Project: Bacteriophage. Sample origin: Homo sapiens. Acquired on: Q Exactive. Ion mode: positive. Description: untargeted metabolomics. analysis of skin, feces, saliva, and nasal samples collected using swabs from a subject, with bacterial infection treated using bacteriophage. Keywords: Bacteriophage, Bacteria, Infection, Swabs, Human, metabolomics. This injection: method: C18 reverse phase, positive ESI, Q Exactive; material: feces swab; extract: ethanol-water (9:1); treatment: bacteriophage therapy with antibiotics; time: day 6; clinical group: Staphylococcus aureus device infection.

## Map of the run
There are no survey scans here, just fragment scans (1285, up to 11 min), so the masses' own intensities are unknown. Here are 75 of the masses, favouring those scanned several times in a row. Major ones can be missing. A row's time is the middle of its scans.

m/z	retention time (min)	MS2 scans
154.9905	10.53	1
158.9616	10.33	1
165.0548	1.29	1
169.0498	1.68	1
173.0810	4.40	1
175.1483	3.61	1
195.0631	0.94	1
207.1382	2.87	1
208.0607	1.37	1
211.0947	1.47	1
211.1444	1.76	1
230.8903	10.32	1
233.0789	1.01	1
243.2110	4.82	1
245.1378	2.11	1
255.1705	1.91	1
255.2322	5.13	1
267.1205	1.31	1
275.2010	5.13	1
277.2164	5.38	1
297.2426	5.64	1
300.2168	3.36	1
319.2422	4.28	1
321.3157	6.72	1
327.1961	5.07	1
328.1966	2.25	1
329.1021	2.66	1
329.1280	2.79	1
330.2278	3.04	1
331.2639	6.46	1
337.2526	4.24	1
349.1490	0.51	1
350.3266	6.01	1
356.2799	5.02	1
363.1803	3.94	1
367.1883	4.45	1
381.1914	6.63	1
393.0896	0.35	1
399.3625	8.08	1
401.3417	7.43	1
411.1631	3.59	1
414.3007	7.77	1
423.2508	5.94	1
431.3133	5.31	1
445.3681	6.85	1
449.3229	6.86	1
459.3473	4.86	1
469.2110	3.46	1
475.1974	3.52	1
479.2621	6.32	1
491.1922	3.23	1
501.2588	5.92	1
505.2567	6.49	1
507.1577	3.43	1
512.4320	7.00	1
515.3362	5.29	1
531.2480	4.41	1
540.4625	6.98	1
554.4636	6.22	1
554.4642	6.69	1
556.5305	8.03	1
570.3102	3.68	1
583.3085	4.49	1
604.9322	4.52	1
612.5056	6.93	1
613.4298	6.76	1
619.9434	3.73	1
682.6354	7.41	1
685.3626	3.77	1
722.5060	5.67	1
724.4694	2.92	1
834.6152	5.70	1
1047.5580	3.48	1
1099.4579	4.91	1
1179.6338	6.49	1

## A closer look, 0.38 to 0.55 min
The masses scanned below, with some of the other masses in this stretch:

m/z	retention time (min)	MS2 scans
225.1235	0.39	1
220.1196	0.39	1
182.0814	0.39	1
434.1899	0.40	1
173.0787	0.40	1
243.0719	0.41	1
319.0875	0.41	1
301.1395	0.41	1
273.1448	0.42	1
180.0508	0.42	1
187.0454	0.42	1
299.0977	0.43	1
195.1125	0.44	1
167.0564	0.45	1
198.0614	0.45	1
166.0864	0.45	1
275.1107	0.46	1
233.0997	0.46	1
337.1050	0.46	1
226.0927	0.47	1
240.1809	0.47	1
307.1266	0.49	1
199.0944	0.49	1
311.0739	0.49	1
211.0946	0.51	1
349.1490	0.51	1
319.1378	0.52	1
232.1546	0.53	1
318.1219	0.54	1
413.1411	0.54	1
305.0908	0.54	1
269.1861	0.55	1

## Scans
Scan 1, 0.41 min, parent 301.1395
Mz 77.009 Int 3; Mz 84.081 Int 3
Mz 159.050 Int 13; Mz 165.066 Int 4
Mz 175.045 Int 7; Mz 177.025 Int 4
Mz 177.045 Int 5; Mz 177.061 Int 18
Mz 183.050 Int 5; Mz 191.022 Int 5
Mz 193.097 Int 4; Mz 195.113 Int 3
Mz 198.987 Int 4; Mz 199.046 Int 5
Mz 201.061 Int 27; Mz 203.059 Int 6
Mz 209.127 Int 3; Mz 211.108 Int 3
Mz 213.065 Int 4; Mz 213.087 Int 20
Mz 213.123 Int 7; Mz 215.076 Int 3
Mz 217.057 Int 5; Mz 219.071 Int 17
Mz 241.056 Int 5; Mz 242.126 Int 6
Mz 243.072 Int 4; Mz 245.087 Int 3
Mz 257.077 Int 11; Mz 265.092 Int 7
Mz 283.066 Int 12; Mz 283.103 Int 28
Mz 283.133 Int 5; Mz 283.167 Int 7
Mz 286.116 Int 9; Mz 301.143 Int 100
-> Low-mass fragments fit 84.081 C5H10N+. Formula: undetermined. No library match.

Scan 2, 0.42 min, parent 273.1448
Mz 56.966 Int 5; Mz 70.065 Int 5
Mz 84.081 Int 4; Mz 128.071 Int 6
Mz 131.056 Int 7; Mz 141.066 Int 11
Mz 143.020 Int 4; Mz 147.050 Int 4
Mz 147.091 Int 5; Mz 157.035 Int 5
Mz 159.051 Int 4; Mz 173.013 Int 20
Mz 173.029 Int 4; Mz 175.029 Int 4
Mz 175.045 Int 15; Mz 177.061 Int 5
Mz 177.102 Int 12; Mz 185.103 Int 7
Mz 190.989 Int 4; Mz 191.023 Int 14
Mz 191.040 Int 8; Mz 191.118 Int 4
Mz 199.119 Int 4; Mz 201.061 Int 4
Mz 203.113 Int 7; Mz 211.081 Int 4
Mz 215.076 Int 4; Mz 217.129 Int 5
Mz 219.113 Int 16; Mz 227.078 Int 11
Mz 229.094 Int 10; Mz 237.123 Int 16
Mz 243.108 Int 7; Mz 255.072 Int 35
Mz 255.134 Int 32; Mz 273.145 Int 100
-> Tentative composition C12H21N2O5+. This scan alone may not settle the call.

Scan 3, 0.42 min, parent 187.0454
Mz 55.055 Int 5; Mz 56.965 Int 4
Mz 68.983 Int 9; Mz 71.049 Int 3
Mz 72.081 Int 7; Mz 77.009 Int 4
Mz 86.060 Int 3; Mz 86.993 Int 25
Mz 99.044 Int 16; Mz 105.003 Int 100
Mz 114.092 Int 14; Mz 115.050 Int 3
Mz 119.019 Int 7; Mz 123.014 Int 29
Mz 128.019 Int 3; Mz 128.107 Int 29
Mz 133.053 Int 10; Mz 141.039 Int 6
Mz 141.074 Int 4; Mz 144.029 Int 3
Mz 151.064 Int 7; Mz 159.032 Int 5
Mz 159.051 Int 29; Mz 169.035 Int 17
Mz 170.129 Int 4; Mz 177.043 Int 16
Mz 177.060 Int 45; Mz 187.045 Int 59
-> Precursor loses H2O to 169.035, CO to 159.051. Formula: undetermined. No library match.

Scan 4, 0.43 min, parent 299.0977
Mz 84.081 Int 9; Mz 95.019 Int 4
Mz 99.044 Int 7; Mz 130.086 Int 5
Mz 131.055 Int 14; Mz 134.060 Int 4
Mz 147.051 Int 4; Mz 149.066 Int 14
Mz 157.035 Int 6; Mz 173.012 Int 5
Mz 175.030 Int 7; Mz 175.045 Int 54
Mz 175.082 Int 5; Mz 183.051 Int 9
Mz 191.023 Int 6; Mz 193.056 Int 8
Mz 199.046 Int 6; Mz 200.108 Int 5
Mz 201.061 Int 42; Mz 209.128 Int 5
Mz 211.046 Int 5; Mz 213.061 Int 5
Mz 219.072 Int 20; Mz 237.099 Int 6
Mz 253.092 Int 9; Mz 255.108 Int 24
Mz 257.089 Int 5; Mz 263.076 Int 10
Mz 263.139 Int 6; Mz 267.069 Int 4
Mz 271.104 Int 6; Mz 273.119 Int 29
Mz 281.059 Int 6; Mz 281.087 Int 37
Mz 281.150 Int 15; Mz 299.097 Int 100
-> Precursor loses H2O to 281.087, 2 H2O to 263.076, CO2 to 255.108, CH2O2 to 253.092. Low-mass fragments fit 130.086 C6H12NO2+, 99.044 C5H7O2+, 84.081 C5H10N+. Possible markers: 84.081 (lysine or pipecolate immonium). Formula: undetermined. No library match.

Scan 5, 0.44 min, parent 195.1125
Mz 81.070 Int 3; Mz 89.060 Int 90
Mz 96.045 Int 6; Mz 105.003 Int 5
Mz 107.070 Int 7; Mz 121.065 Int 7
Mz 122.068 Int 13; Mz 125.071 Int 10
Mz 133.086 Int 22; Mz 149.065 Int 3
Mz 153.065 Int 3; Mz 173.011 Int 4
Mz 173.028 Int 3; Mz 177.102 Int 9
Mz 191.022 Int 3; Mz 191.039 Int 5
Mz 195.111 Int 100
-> Low-mass fragments fit 125.071 C6H9N2O+, 121.065 C8H9O+, 96.045 C5H6NO+, 89.060 C4H9O2+. Possible markers: 89.060 (polyethylene glycol unit). Candidate ion formulas, none certain: C10H15N2O2+ 0.37. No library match.

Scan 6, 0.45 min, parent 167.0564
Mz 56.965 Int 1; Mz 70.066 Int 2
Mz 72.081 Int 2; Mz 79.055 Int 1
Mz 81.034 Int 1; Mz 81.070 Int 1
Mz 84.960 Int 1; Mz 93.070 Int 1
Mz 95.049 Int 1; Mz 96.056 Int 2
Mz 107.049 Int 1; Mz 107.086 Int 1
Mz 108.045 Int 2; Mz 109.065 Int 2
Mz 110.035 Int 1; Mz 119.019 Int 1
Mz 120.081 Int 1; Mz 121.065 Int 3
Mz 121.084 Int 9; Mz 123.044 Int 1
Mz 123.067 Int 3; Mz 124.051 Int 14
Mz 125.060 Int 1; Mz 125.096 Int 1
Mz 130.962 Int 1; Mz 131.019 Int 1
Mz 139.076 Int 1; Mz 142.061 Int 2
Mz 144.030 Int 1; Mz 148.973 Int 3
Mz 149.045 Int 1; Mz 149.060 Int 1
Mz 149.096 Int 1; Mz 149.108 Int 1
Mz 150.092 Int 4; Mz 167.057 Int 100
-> C6H7N4O2+; most likely C6H6N4O2 as [M+H]+. No structure assigned.

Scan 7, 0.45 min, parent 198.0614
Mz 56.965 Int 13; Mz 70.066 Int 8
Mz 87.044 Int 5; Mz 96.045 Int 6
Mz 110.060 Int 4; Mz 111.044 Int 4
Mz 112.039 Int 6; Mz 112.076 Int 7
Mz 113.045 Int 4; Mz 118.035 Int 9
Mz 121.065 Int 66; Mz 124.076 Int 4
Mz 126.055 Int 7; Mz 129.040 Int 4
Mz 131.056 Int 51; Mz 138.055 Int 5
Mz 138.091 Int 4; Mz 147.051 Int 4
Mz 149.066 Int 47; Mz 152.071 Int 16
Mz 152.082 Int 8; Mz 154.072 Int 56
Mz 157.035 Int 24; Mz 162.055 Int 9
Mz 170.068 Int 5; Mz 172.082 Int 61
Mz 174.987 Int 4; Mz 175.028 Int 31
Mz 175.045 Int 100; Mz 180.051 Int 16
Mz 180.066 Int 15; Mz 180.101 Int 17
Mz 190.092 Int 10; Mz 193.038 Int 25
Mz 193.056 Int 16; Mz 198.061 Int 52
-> Precursor loses H2O to 180.051, CO2 to 154.072. Formula: undetermined. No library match.

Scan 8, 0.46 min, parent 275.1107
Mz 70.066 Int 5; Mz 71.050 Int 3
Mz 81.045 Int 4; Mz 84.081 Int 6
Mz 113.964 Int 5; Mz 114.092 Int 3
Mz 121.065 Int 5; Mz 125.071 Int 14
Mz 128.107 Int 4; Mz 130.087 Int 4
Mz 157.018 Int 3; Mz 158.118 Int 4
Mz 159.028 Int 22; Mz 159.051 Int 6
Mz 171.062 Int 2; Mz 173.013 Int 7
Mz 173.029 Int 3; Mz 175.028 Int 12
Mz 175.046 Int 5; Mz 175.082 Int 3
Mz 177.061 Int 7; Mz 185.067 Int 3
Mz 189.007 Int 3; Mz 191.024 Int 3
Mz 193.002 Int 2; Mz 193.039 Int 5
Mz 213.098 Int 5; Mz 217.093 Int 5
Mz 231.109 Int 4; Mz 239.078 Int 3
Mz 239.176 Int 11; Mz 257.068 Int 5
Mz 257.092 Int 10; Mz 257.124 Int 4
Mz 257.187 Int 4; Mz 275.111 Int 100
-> Low-mass fragments fit 130.087 C6H12NO2+, 128.107 C7H14NO+, 125.071 C6H9N2O+, 121.065 C8H9O+, 114.092 C6H12NO+, 84.081 C5H10N+, 81.045 C4H5N2+, 71.050 C4H7O+, 70.066 C4H8N+. Possible markers: 84.081 (lysine or pipecolate immonium), 70.066 (proline immonium). Formula: undetermined. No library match.

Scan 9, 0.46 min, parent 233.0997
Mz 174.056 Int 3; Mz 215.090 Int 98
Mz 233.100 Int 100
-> Tentative composition C8H18NaO6+. This scan alone may not settle the call. Estimated probability 0.82.
Peak assignments: m/z 233.100 precursor; m/z 215.090 C8H16NaO5+ (loss of H2O)

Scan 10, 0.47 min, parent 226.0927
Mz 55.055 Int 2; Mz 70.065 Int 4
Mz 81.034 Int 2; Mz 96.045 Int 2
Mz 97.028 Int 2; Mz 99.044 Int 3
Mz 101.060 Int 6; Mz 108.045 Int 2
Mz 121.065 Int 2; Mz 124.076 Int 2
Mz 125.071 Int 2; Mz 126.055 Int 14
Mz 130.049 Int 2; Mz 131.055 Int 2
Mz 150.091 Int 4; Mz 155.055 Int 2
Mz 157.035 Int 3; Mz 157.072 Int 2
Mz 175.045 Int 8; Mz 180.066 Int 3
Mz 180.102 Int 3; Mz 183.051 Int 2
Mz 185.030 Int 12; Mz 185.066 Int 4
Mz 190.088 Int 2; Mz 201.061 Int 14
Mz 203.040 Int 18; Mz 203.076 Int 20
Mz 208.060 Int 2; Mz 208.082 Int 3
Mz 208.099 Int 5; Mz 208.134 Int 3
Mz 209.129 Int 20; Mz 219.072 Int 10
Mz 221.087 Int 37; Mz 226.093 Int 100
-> Low-mass fragments fit 125.071 C6H9N2O+. Formula: undetermined. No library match.

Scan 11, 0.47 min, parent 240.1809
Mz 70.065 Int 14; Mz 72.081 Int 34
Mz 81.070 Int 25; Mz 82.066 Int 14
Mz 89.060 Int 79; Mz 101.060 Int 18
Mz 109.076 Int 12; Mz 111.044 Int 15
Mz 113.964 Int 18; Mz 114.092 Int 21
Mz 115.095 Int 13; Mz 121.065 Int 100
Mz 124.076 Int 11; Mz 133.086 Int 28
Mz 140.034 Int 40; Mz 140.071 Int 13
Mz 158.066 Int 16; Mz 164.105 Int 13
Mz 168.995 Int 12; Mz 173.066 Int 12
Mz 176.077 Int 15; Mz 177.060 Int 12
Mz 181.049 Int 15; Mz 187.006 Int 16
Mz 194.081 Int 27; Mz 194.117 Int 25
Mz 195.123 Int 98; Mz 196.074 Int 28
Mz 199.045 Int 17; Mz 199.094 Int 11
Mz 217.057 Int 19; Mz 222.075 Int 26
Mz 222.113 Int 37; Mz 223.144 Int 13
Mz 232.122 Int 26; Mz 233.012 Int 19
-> Ion formula C10H26NO5+; adduct and structure open. This scan alone may not settle the call.

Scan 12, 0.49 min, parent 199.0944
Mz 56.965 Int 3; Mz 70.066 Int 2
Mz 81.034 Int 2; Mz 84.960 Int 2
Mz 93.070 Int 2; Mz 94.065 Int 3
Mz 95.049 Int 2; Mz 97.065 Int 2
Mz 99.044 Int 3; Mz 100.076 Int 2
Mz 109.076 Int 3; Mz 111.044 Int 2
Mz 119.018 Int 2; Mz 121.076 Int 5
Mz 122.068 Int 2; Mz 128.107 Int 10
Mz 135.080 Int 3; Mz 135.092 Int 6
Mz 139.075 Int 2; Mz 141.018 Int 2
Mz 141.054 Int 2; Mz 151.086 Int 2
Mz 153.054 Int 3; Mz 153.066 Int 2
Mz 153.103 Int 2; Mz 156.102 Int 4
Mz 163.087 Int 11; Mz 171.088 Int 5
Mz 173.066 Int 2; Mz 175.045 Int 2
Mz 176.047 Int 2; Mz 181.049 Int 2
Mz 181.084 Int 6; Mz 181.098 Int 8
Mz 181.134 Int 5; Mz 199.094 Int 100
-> Precursor loses H2O to 181.084. Low-mass fragments fit 171.088 C6H11N4O2+, 153.103 C8H13N2O+, 153.066 C7H9N2O2+, 153.054 C8H9O3+, 135.092 C8H11N2+, 121.076 C7H9N2+, 111.044 C6H7O2+, 109.076 C6H9N2+, 94.065 C6H8N+, 70.066 C4H8N+. Possible markers: 70.066 (proline immonium). Formula: undetermined. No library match.

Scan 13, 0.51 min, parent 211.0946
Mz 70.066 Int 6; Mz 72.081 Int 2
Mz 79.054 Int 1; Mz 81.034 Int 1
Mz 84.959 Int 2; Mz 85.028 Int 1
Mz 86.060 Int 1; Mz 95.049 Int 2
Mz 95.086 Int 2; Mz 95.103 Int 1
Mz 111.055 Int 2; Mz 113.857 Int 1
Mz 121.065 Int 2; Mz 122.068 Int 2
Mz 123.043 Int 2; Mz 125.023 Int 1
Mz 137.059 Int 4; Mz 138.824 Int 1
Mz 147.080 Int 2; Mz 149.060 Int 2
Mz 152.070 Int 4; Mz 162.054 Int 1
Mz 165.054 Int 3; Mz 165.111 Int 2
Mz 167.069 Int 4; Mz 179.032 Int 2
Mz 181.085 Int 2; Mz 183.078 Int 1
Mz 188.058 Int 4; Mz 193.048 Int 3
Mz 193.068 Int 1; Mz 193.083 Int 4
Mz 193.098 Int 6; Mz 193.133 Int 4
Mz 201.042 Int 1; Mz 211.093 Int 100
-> Precursor loses H2O to 193.083, CH2O to 181.085. Low-mass fragments fit 121.065 C8H9O+, 95.086 C7H11+, 95.049 C6H7O+, 86.060 C4H8NO+, 85.028 C4H5O2+, 72.081 C4H10N+, 70.066 C4H8N+. Possible markers: 70.066 (proline immonium). Formula: undetermined. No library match.

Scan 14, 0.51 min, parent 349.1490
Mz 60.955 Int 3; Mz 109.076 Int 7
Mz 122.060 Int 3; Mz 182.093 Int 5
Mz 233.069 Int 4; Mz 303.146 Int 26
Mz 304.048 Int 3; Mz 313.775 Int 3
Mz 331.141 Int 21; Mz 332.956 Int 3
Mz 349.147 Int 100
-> Low-mass fragments fit 122.060 C7H8NO+, 109.076 C6H9N2+. Formula: undetermined. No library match.

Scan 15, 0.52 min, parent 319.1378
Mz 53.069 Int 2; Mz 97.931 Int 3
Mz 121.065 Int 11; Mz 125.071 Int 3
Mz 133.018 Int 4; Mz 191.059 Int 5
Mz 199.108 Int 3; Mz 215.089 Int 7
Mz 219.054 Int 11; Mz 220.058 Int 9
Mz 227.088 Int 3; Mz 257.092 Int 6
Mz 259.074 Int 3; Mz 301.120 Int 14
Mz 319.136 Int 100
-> Low-mass fragments fit 125.071 C6H9N2O+, 121.065 C8H9O+. Formula: undetermined. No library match.

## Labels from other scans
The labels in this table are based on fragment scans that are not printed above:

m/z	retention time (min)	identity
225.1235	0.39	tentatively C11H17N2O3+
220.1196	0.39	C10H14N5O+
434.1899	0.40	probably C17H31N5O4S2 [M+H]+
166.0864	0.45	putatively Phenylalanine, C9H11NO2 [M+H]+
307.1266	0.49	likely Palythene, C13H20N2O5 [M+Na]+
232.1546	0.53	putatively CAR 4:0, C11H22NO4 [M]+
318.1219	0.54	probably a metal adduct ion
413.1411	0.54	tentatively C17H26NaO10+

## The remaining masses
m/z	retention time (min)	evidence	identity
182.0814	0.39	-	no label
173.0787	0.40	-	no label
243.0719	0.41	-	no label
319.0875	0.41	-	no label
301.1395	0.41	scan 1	no label
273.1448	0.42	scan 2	tentatively C12H21N2O5+
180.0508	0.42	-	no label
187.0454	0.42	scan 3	no label
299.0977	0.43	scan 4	no label
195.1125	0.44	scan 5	no label
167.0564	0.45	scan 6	probably C6H6N4O2 [M+H]+
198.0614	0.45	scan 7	no label
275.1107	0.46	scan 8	no label
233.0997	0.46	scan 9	tentatively C8H18NaO6+
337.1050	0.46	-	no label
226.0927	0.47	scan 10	no label
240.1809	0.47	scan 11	probably C10H26NO5+
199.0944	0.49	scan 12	no label
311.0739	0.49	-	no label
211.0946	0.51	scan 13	no label
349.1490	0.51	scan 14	no label
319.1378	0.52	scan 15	no label
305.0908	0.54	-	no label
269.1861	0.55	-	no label